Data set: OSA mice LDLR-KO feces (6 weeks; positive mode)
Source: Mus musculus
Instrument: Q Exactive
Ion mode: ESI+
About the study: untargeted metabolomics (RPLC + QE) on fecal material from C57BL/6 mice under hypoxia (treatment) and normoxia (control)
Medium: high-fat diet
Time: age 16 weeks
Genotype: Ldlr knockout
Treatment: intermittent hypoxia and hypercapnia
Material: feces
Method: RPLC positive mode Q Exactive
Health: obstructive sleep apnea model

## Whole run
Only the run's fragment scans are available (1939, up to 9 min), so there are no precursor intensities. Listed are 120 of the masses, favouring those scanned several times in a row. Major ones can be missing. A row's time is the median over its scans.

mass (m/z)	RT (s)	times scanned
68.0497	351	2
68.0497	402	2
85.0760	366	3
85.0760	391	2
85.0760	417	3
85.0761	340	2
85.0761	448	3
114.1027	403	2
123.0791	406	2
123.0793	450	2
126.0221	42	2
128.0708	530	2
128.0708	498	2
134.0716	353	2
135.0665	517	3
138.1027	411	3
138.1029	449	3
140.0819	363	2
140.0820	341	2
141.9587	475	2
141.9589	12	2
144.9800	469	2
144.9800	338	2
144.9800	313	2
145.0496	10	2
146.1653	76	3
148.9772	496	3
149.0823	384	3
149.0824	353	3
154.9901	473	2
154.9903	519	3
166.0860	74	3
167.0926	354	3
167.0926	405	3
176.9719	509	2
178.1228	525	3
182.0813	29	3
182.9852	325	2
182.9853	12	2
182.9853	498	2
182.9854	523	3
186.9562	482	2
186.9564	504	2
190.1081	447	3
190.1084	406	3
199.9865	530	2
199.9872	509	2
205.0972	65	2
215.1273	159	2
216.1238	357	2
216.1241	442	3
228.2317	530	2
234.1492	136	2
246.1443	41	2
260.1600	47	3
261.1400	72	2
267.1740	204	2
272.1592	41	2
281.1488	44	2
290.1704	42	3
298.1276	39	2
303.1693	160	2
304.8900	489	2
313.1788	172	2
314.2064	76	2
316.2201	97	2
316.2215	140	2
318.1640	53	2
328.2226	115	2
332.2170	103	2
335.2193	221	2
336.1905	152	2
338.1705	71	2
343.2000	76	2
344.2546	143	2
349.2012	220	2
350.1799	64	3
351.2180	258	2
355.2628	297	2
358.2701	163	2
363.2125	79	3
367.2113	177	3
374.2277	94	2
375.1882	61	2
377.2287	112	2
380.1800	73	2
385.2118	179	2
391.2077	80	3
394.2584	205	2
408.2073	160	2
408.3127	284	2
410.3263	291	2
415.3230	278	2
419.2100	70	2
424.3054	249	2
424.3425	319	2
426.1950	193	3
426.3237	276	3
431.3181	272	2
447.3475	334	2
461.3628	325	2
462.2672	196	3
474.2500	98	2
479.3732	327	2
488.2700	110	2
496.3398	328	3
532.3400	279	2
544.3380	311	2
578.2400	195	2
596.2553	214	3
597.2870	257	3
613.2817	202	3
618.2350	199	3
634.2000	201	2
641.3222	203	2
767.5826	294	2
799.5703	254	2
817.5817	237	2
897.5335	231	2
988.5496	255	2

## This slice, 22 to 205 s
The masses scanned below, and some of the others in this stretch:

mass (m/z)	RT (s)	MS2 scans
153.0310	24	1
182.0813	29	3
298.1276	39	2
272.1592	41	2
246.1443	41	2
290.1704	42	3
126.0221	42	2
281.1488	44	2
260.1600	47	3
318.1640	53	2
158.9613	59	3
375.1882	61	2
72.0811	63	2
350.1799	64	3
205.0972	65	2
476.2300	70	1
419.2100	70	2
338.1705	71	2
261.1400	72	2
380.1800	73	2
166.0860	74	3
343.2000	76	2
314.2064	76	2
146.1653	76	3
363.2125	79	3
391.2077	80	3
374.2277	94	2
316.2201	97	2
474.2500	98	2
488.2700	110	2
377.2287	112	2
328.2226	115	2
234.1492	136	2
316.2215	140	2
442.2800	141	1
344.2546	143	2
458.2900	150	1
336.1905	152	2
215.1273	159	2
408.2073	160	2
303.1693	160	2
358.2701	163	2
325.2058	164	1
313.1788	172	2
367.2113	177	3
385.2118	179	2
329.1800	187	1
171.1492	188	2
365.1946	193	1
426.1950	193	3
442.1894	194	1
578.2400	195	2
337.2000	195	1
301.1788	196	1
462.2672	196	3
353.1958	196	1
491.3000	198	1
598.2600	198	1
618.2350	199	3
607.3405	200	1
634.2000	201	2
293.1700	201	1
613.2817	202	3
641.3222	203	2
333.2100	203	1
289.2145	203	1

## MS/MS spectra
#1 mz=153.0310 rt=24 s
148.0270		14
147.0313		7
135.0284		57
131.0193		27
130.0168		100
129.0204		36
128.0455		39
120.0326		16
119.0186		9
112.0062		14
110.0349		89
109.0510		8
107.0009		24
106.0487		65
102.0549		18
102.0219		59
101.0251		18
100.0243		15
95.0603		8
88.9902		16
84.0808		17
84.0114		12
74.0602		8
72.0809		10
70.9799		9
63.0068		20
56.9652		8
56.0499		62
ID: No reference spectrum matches. No confident formula. Small ions: 74.0602 C3H8NO+.

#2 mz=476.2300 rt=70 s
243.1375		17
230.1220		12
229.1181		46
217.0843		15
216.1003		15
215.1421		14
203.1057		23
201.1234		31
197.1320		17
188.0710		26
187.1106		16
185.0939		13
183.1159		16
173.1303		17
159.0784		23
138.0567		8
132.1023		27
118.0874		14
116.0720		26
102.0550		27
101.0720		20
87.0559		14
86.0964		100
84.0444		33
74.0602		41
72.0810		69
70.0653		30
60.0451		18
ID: Best ion formula, uncertain: C25H34NO8+. This spectrum alone may not be enough to confirm it. Estimated probability 0.66.
Annotated peaks: 60.0451: C2H6NO+; 70.0653: C4H8N+; 72.0810: C4H10N+; 74.0602: C3H8NO+; 84.0444: C4H6NO+; 86.0964: C5H12N+; 102.0550: C4H8NO2+; 118.0874: C5H12NO2+; 132.1023: C6H14NO2+; 183.1159: C14H15+; 187.1106: C13H15O+; 188.0710: C11H10NO2+; 197.1320: C15H17+; 203.1057: C13H15O2+; 215.1421: C15H19O+; 243.1375: C16H19O2+

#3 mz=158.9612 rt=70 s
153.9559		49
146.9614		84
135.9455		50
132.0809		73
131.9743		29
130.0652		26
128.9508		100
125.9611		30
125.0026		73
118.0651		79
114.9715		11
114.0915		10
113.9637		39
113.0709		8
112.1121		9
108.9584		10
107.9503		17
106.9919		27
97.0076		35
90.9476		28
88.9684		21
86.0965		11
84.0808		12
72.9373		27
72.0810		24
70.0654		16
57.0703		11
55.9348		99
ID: Probably not a sample metabolite as such: iron adduct ion, FeC3H5NO3+. Estimated probability 0.97.

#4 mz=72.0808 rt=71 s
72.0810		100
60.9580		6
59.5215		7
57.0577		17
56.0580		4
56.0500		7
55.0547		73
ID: Best ion formula, uncertain: C4H10N+. Estimated probability 0.87.
Annotated peaks: 55.0547: C4H7+ loss of NH3; 56.0500: C3H6N+ loss of CH4; 72.0810: precursor

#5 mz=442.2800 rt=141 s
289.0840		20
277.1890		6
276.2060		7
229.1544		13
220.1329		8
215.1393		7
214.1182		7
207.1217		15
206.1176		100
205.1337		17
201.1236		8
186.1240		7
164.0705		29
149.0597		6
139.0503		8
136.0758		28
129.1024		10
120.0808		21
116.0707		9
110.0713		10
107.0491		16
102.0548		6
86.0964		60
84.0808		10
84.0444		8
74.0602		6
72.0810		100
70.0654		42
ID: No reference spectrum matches. No confident formula. Small ions: 120.0808 C8H10N+, 116.0707 C5H10NO2+, 102.0548 C4H8NO2+, 86.0964 C5H12N+, 84.0808 C5H10N+, 84.0444 C4H6NO+, 74.0602 C3H8NO+, 72.0810 C4H10N+, 70.0654 C4H8N+.

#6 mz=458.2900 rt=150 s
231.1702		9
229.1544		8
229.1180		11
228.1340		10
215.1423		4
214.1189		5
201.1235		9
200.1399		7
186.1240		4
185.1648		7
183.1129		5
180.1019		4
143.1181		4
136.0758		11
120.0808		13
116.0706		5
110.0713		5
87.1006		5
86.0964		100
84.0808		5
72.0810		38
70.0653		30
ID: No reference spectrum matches. No confident formula. Small ions: 120.0808 C8H10N+, 86.0964 C5H12N+, 72.0810 C4H10N+, 70.0653 C4H8N+.

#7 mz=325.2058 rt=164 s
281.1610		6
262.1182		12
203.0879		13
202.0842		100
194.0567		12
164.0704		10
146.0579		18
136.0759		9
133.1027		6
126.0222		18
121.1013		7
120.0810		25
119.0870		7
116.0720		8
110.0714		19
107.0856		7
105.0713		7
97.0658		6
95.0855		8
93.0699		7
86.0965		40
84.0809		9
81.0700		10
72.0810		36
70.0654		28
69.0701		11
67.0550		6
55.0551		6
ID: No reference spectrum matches. Ranked ion formulas (unconfirmed): C12H29N4O6+ 0.17. Small ions: 121.1013 C9H13+, 120.0810 C8H10N+, 107.0856 C8H11+, 97.0658 C6H9O+, 95.0855 C7H11+, 93.0699 C7H9+, 86.0965 C5H12N+, 84.0809 C5H10N+, 81.0700 C6H9+, 72.0810 C4H10N+, 70.0654 C4H8N+, 69.0701 C5H9+, 67.0550 C5H7+, 55.0551 C4H7+.

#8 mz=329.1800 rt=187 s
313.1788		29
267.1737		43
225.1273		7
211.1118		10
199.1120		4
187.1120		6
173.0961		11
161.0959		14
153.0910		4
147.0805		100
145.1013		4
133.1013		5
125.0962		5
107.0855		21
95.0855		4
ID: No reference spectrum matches. No confident formula. Small ions: 133.1013 C10H13+, 107.0855 C8H11+.

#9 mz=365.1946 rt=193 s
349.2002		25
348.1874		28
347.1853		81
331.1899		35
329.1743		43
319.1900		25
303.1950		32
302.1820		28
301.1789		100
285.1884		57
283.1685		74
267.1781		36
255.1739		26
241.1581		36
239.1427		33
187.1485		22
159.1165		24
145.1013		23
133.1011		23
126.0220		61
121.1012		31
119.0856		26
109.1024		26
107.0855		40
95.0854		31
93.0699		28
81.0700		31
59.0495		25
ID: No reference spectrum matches. No confident formula. Precursor loses H2O to 347.1853, 2 H2O to 329.1743, CH2O2 to 319.1900, CH2O2 + H2O to 301.1789. Small ions: 159.1165 C12H15+, 145.1013 C11H13+, 133.1011 C10H13+, 121.1012 C9H13+, 119.0856 C9H11+, 107.0855 C8H11+, 95.0854 C7H11+, 93.0699 C7H9+, 81.0700 C6H9+, 59.0495 C3H7O+.

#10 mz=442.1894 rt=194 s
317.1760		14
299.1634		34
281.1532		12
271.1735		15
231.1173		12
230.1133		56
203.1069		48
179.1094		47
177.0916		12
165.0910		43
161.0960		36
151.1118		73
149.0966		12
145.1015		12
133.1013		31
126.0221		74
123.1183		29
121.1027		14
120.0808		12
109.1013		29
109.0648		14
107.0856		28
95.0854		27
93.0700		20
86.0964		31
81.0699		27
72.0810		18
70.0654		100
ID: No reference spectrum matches. Ranked ion formulas (unconfirmed): C21H32NO7S+ 0.33. Small ions: 149.0966 C10H13O+, 145.1015 C11H13+, 133.1013 C10H13+, 120.0808 C8H10N+, 109.1013 C8H13+, 107.0856 C8H11+, 95.0854 C7H11+, 93.0700 C7H9+, 86.0964 C5H12N+, 81.0699 C6H9+, 72.0810 C4H10N+, 70.0654 C4H8N+.

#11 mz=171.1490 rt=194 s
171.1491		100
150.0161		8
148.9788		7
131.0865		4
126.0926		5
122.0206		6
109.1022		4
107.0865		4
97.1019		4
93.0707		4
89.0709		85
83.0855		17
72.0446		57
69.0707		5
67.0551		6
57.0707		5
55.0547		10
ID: C9H19N2O+; most likely C9H18N2O as [M+H]+. No structure assigned. Estimated probability 0.86.
Annotated peaks: 55.0547: C4H7+; 57.0707: C4H9+; 67.0551: C5H7+; 69.0707: C5H9+; 72.0446: C3H6NO+ loss of C6H13N; 83.0855: C6H11+ loss of C3H8N2O; 89.0709: C3H9N2O+ loss of C6H10; 93.0707: C7H9+; 97.1019: C7H13+ loss of C2H6N2O; 107.0865: C8H11+; 109.1022: C8H13+ loss of CH6N2O; 171.1491: precursor
Ranked candidates for C9H18N2O [M+H]+: 3-Cyclohexyl-1,1-dimethylurea, CN(C)C(=O)NC1CCCCC1: 0.46; none of these: 0.54

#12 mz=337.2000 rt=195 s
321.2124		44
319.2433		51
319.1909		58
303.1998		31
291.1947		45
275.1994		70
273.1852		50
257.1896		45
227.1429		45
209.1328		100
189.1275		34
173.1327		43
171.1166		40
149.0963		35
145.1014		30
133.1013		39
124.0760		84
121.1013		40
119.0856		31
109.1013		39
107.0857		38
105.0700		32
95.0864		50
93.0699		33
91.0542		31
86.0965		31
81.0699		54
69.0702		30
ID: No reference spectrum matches. No confident formula. Precursor loses H2O to 319.1909, CH2O2 to 291.1947, CH2O2 + H2O to 273.1852. Small ions: 173.1327 C13H17+, 171.1166 C13H15+, 145.1014 C11H13+, 133.1013 C10H13+, 121.1013 C9H13+, 119.0856 C9H11+, 109.1013 C8H13+, 107.0857 C8H11+, 105.0700 C8H9+, 95.0864 C7H11+, 93.0699 C7H9+, 91.0542 C7H7+, 86.0965 C5H12N+, 81.0699 C6H9+, 69.0702 C5H9+.

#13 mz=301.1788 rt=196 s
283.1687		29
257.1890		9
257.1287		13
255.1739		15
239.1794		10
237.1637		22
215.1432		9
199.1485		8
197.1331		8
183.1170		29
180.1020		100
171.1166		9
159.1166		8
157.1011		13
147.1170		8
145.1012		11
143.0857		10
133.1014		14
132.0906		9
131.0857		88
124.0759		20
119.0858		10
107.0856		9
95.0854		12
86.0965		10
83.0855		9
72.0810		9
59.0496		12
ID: Ion formula C19H25O3+; adduct and structure open. Estimated probability 0.97.
Annotated peaks: 59.0496: C3H7O+; 83.0855: C6H11+; 95.0854: C7H11+; 107.0856: C8H11+; 119.0858: C9H11+; 131.0857: C10H11+; 133.1014: C10H13+; 143.0857: C11H11+; 145.1012: C11H13+; 147.1170: C11H15+; 157.1011: C12H13+; 159.1166: C12H15+; 171.1166: C13H15+; 183.1170: C14H15+; 197.1331: C15H17+; 199.1485: C15H19+; 215.1432: C15H19O+ loss of C4H6O2; 237.1637: C18H21+ loss of CH2O2 + H2O; 239.1794: C18H23+ loss of CH2O3; 255.1739: C18H23O+ loss of CH2O2; 257.1890: C18H25O+ loss of CO2; 283.1687: C19H23O2+ loss of H2O

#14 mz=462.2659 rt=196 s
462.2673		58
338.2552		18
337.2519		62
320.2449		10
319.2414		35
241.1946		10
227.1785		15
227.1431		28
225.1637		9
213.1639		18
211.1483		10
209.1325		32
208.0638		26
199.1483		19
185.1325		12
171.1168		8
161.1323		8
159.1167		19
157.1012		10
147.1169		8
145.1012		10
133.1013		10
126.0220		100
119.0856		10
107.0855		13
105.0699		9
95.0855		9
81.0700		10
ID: Best ion formula, uncertain: C26H40NO4S+. Estimated probability 0.64.
Annotated peaks: 81.0700: C6H9+; 95.0855: C7H11+; 105.0699: C8H9+; 107.0855: C8H11+; 119.0856: C9H11+; 126.0220: C2H8NO3S+; 133.1013: C10H13+; 145.1012: C11H13+; 147.1169: C11H15+; 157.1012: C12H13+; 159.1167: C12H15+; 161.1323: C12H17+; 171.1168: C13H15+; 185.1325: C14H17+; 199.1483: C15H19+; 208.0638: C7H14NO4S+; 209.1325: C16H17+; 211.1483: C16H19+; 213.1639: C16H21+; 225.1637: C17H21+; 227.1431: C16H19O+; 227.1785: C17H23+; 241.1946: C18H25+; 319.2414: C24H31+; 337.2519: C24H33O+; 462.2673: precursor

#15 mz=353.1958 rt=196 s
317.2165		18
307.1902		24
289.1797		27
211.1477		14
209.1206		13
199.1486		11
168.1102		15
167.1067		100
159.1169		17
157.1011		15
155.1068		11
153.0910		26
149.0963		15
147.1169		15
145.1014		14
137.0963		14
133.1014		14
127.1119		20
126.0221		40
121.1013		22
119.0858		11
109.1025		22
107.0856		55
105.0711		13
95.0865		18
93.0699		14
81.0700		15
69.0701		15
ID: C19H29O6+; most likely C19H28O6 as [M+H]+. No structure assigned. Estimated probability 0.76.
Annotated peaks: 69.0701: C5H9+; 81.0700: C6H9+; 93.0699: C7H9+; 95.0865: C7H11+; 107.0856: C8H11+; 119.0858: C9H11+; 121.1013: C9H13+; 127.1119: C8H15O+; 133.1014: C10H13+; 137.0963: C9H13O+; 145.1014: C11H13+; 147.1169: C11H15+; 149.0963: C10H13O+; 153.0910: C9H13O2+; 155.1068: C9H15O2+; 157.1011: C12H13+; 159.1169: C12H15+; 167.1067: C10H15O2+; 199.1486: C15H19+; 211.1477: C16H19+; 289.1797: C18H25O3+ loss of CH2O2 + H2O; 307.1902: C18H27O4+ loss of CH2O2

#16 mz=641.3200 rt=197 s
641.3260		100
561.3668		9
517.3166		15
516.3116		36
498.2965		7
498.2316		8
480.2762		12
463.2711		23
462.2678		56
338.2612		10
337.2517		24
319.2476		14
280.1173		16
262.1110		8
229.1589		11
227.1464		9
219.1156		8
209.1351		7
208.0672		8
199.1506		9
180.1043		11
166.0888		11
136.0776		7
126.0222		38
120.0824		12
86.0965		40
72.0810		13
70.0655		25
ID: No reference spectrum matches. No confident formula. Precursor loses SO3 to 561.3668. Small ions: 86.0965 C5H12N+, 72.0810 C4H10N+, 70.0655 C4H8N+.

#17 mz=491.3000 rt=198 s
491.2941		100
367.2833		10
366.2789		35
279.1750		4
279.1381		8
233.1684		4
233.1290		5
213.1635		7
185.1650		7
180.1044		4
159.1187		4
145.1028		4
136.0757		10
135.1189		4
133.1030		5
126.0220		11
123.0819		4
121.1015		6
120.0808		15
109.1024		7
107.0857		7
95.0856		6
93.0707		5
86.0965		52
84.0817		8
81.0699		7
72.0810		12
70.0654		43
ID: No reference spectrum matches. No confident formula. Small ions: 121.1015 C9H13+, 120.0808 C8H10N+, 107.0857 C8H11+, 95.0856 C7H11+, 93.0707 C7H9+, 86.0965 C5H12N+, 84.0817 C5H10N+, 81.0699 C6H9+, 72.0810 C4H10N+, 70.0654 C4H8N+.

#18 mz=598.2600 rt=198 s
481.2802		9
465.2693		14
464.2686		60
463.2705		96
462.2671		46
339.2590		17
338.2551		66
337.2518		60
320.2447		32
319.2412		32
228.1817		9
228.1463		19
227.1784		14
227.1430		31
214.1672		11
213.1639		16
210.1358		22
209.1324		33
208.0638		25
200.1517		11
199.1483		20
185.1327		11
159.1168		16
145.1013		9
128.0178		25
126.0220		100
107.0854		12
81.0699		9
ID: Best ion formula, uncertain: C26H46NO10S2+. What was isolated is the M+2 isotope of that ion. Estimated probability 0.57.

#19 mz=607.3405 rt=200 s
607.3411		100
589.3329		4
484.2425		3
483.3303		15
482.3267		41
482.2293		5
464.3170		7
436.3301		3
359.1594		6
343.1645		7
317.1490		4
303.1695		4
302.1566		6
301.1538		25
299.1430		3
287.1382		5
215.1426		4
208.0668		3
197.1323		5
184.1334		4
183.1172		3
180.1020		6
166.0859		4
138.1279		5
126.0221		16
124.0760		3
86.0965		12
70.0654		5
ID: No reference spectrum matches. Ranked ion formulas (unconfirmed): C32H51N2O7S+ 0.11. Precursor loses H2O to 589.3329. Small ions: 138.1279 C9H16N+, 86.0965 C5H12N+, 70.0654 C4H8N+.

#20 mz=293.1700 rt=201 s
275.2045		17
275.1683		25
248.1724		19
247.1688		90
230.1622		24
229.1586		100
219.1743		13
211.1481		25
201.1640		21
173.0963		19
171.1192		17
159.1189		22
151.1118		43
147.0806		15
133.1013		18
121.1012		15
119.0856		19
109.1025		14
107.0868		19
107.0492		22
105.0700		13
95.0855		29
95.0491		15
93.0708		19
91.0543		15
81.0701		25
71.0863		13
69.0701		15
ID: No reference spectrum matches. No confident formula. Small ions: 133.1013 C10H13+, 121.1012 C9H13+, 119.0856 C9H11+, 105.0700 C8H9+, 95.0855 C7H11+, 93.0708 C7H9+, 91.0543 C7H7+, 81.0701 C6H9+, 71.0863 C5H11+, 69.0701 C5H9+.

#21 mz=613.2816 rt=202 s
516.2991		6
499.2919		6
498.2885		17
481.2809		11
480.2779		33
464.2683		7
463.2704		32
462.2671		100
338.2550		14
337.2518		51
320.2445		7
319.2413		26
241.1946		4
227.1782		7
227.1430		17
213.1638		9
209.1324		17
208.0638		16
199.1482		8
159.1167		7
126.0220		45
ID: [M+NH4]+ of C26H45NO10S2; a weak lead is 3-Sulfocholyltaurine, CC(CCC(=O)NCCS(=O)(=O)O)C1CCC2C3C(O)CC4CC(OS(=O)(=O)O)CCC4(C)C3CC(O)C12C or something close to it. Estimated probability 0.52.
Annotated peaks: 126.0220: C2H8NO3S+; 159.1167: C12H15+; 199.1482: C15H19+; 208.0638: C7H14NO4S+; 213.1638: C16H21+; 227.1430: C16H19O+; 227.1782: C17H23+; 241.1946: C18H25+; 462.2671: C22H40NO9+; 464.2683: C22H42NO7S+; 480.2779: C22H42NO10+; 498.2885: C23H48NO6S2+; 516.2991: C26H46NO7S+ loss of H3NO3S
Ranked candidates for C26H45NO10S2 [M+NH4]+: 3-Sulfocholyltaurine, CC(CCC(=O)NCCS(=O)(=O)O)C1CCC2C3C(O)CC4CC(OS(=O)(=O)O)CCC4(C)C3CC(O)C12C: 0.28; CC(CCC(=O)NCCS(=O)(=O)O)C1CCC2C3C(OS(=O)(=O)O)CC4CC(O)CCC4(C)C3CC(O)C12C: 0.14; CC(CCC(=O)NCCS(=O)(=O)O)C1CCC2C3C(O)CC4CC(O)CCC4(C)C3CC(OS(=O)(=O)O)C12C (in silico): 0.03; none of these: 0.55

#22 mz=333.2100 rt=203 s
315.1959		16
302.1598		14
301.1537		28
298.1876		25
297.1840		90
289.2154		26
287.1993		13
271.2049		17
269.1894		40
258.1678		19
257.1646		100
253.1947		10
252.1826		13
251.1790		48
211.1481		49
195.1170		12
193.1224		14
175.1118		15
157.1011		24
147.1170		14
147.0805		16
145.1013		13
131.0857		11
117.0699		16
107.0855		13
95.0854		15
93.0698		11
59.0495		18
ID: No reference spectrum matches. No confident formula. Small ions: 157.1011 C12H13+, 147.1170 C11H15+, 145.1013 C11H13+, 131.0857 C10H11+, 117.0699 C9H9+, 107.0855 C8H11+, 95.0854 C7H11+, 93.0698 C7H9+, 59.0495 C3H7O+.

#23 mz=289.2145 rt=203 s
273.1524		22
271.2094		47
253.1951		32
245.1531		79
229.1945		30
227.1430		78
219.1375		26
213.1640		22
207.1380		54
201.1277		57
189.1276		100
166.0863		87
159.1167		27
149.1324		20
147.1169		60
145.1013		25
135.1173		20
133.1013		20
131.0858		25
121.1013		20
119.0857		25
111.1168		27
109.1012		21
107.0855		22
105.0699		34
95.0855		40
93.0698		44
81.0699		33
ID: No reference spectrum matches. No confident formula. Precursor loses 2 H2O to 253.1951, C2H4O2 to 229.1945. Small ions: 159.1167 C12H15+, 149.1324 C11H17+, 147.1169 C11H15+, 145.1013 C11H13+, 135.1173 C10H15+, 133.1013 C10H13+, 131.0858 C10H11+, 121.1013 C9H13+, 119.0857 C9H11+, 111.1168 C8H15+, 109.1012 C8H13+, 107.0855 C8H11+, 105.0699 C8H9+, 95.0855 C7H11+, 93.0698 C7H9+, 81.0699 C6H9+.

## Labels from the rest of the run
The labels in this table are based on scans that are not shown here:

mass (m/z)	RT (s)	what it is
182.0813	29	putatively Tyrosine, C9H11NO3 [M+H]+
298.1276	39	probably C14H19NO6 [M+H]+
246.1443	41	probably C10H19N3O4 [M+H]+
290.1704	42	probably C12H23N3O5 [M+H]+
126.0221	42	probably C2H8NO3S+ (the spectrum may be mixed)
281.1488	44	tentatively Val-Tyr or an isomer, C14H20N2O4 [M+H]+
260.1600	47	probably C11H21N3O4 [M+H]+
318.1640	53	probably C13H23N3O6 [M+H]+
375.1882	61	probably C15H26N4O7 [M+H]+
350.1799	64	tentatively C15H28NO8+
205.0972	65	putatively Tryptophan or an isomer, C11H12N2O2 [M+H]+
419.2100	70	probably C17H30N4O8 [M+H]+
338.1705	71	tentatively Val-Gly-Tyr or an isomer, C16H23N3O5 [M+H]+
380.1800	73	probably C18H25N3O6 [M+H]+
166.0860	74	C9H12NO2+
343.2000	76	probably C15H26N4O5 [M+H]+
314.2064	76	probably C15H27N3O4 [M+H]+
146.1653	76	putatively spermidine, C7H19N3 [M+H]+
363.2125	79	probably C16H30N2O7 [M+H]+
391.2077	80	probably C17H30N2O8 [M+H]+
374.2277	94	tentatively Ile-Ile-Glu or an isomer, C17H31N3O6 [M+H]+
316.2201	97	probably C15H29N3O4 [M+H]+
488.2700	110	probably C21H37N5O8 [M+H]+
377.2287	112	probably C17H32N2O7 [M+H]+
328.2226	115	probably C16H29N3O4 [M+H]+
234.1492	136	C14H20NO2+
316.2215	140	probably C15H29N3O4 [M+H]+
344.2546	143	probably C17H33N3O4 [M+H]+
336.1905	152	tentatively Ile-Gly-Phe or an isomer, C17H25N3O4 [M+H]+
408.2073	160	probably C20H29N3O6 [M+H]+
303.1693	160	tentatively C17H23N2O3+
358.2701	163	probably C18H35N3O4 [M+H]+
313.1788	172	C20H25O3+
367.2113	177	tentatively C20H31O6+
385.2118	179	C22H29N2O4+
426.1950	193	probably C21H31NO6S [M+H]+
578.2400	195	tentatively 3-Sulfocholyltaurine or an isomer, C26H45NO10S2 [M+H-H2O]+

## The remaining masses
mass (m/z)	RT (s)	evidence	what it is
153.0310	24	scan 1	unlabelled
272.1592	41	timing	probably [M+H-H2O]+ of the molecule that gives 290.1704 (C12H23N3O5)
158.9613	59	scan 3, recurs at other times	probably an iron adduct ion (perhaps background, or a peak's tail)
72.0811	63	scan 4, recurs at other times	tentatively C4H10N+ (perhaps background, or a peak's tail)
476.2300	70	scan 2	tentatively C25H34NO8+
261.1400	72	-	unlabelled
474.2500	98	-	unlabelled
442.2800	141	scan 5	unlabelled
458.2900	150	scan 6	unlabelled
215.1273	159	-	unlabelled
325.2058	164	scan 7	unlabelled
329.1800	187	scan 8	unlabelled
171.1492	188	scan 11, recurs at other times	probably C9H18N2O [M+H]+ (perhaps background, or a peak's tail)
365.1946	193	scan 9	unlabelled
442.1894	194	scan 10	unlabelled
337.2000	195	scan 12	unlabelled
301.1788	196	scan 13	C19H25O3+
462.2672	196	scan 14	tentatively C26H40NO4S+
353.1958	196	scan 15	probably C19H28O6 [M+H]+
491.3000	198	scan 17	unlabelled
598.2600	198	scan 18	perhaps an isotope peak of C26H46NO10S2+
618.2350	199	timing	probably [M+Na]+ of the molecule that gives 613.2817 (tentatively 3-Sulfocholyltaurine or an isomer)
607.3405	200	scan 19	unlabelled
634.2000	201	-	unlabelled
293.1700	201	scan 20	unlabelled
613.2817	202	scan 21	tentatively 3-Sulfocholyltaurine or an isomer, C26H45NO10S2 [M+NH4]+
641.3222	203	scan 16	unlabelled
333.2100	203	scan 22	unlabelled
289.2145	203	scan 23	unlabelled

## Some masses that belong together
- At 42 s, 2 masses probably come from one molecule, C12H23N3O5: 290.1704 [M+H]+ and 272.1592 [M+H-H2O]+.
- At 202 s, 2 masses probably come from one molecule, tentatively 3-Sulfocholyltaurine or an isomer (C26H45NO10S2): 613.2817 [M+NH4]+ and 618.2350 [M+Na]+.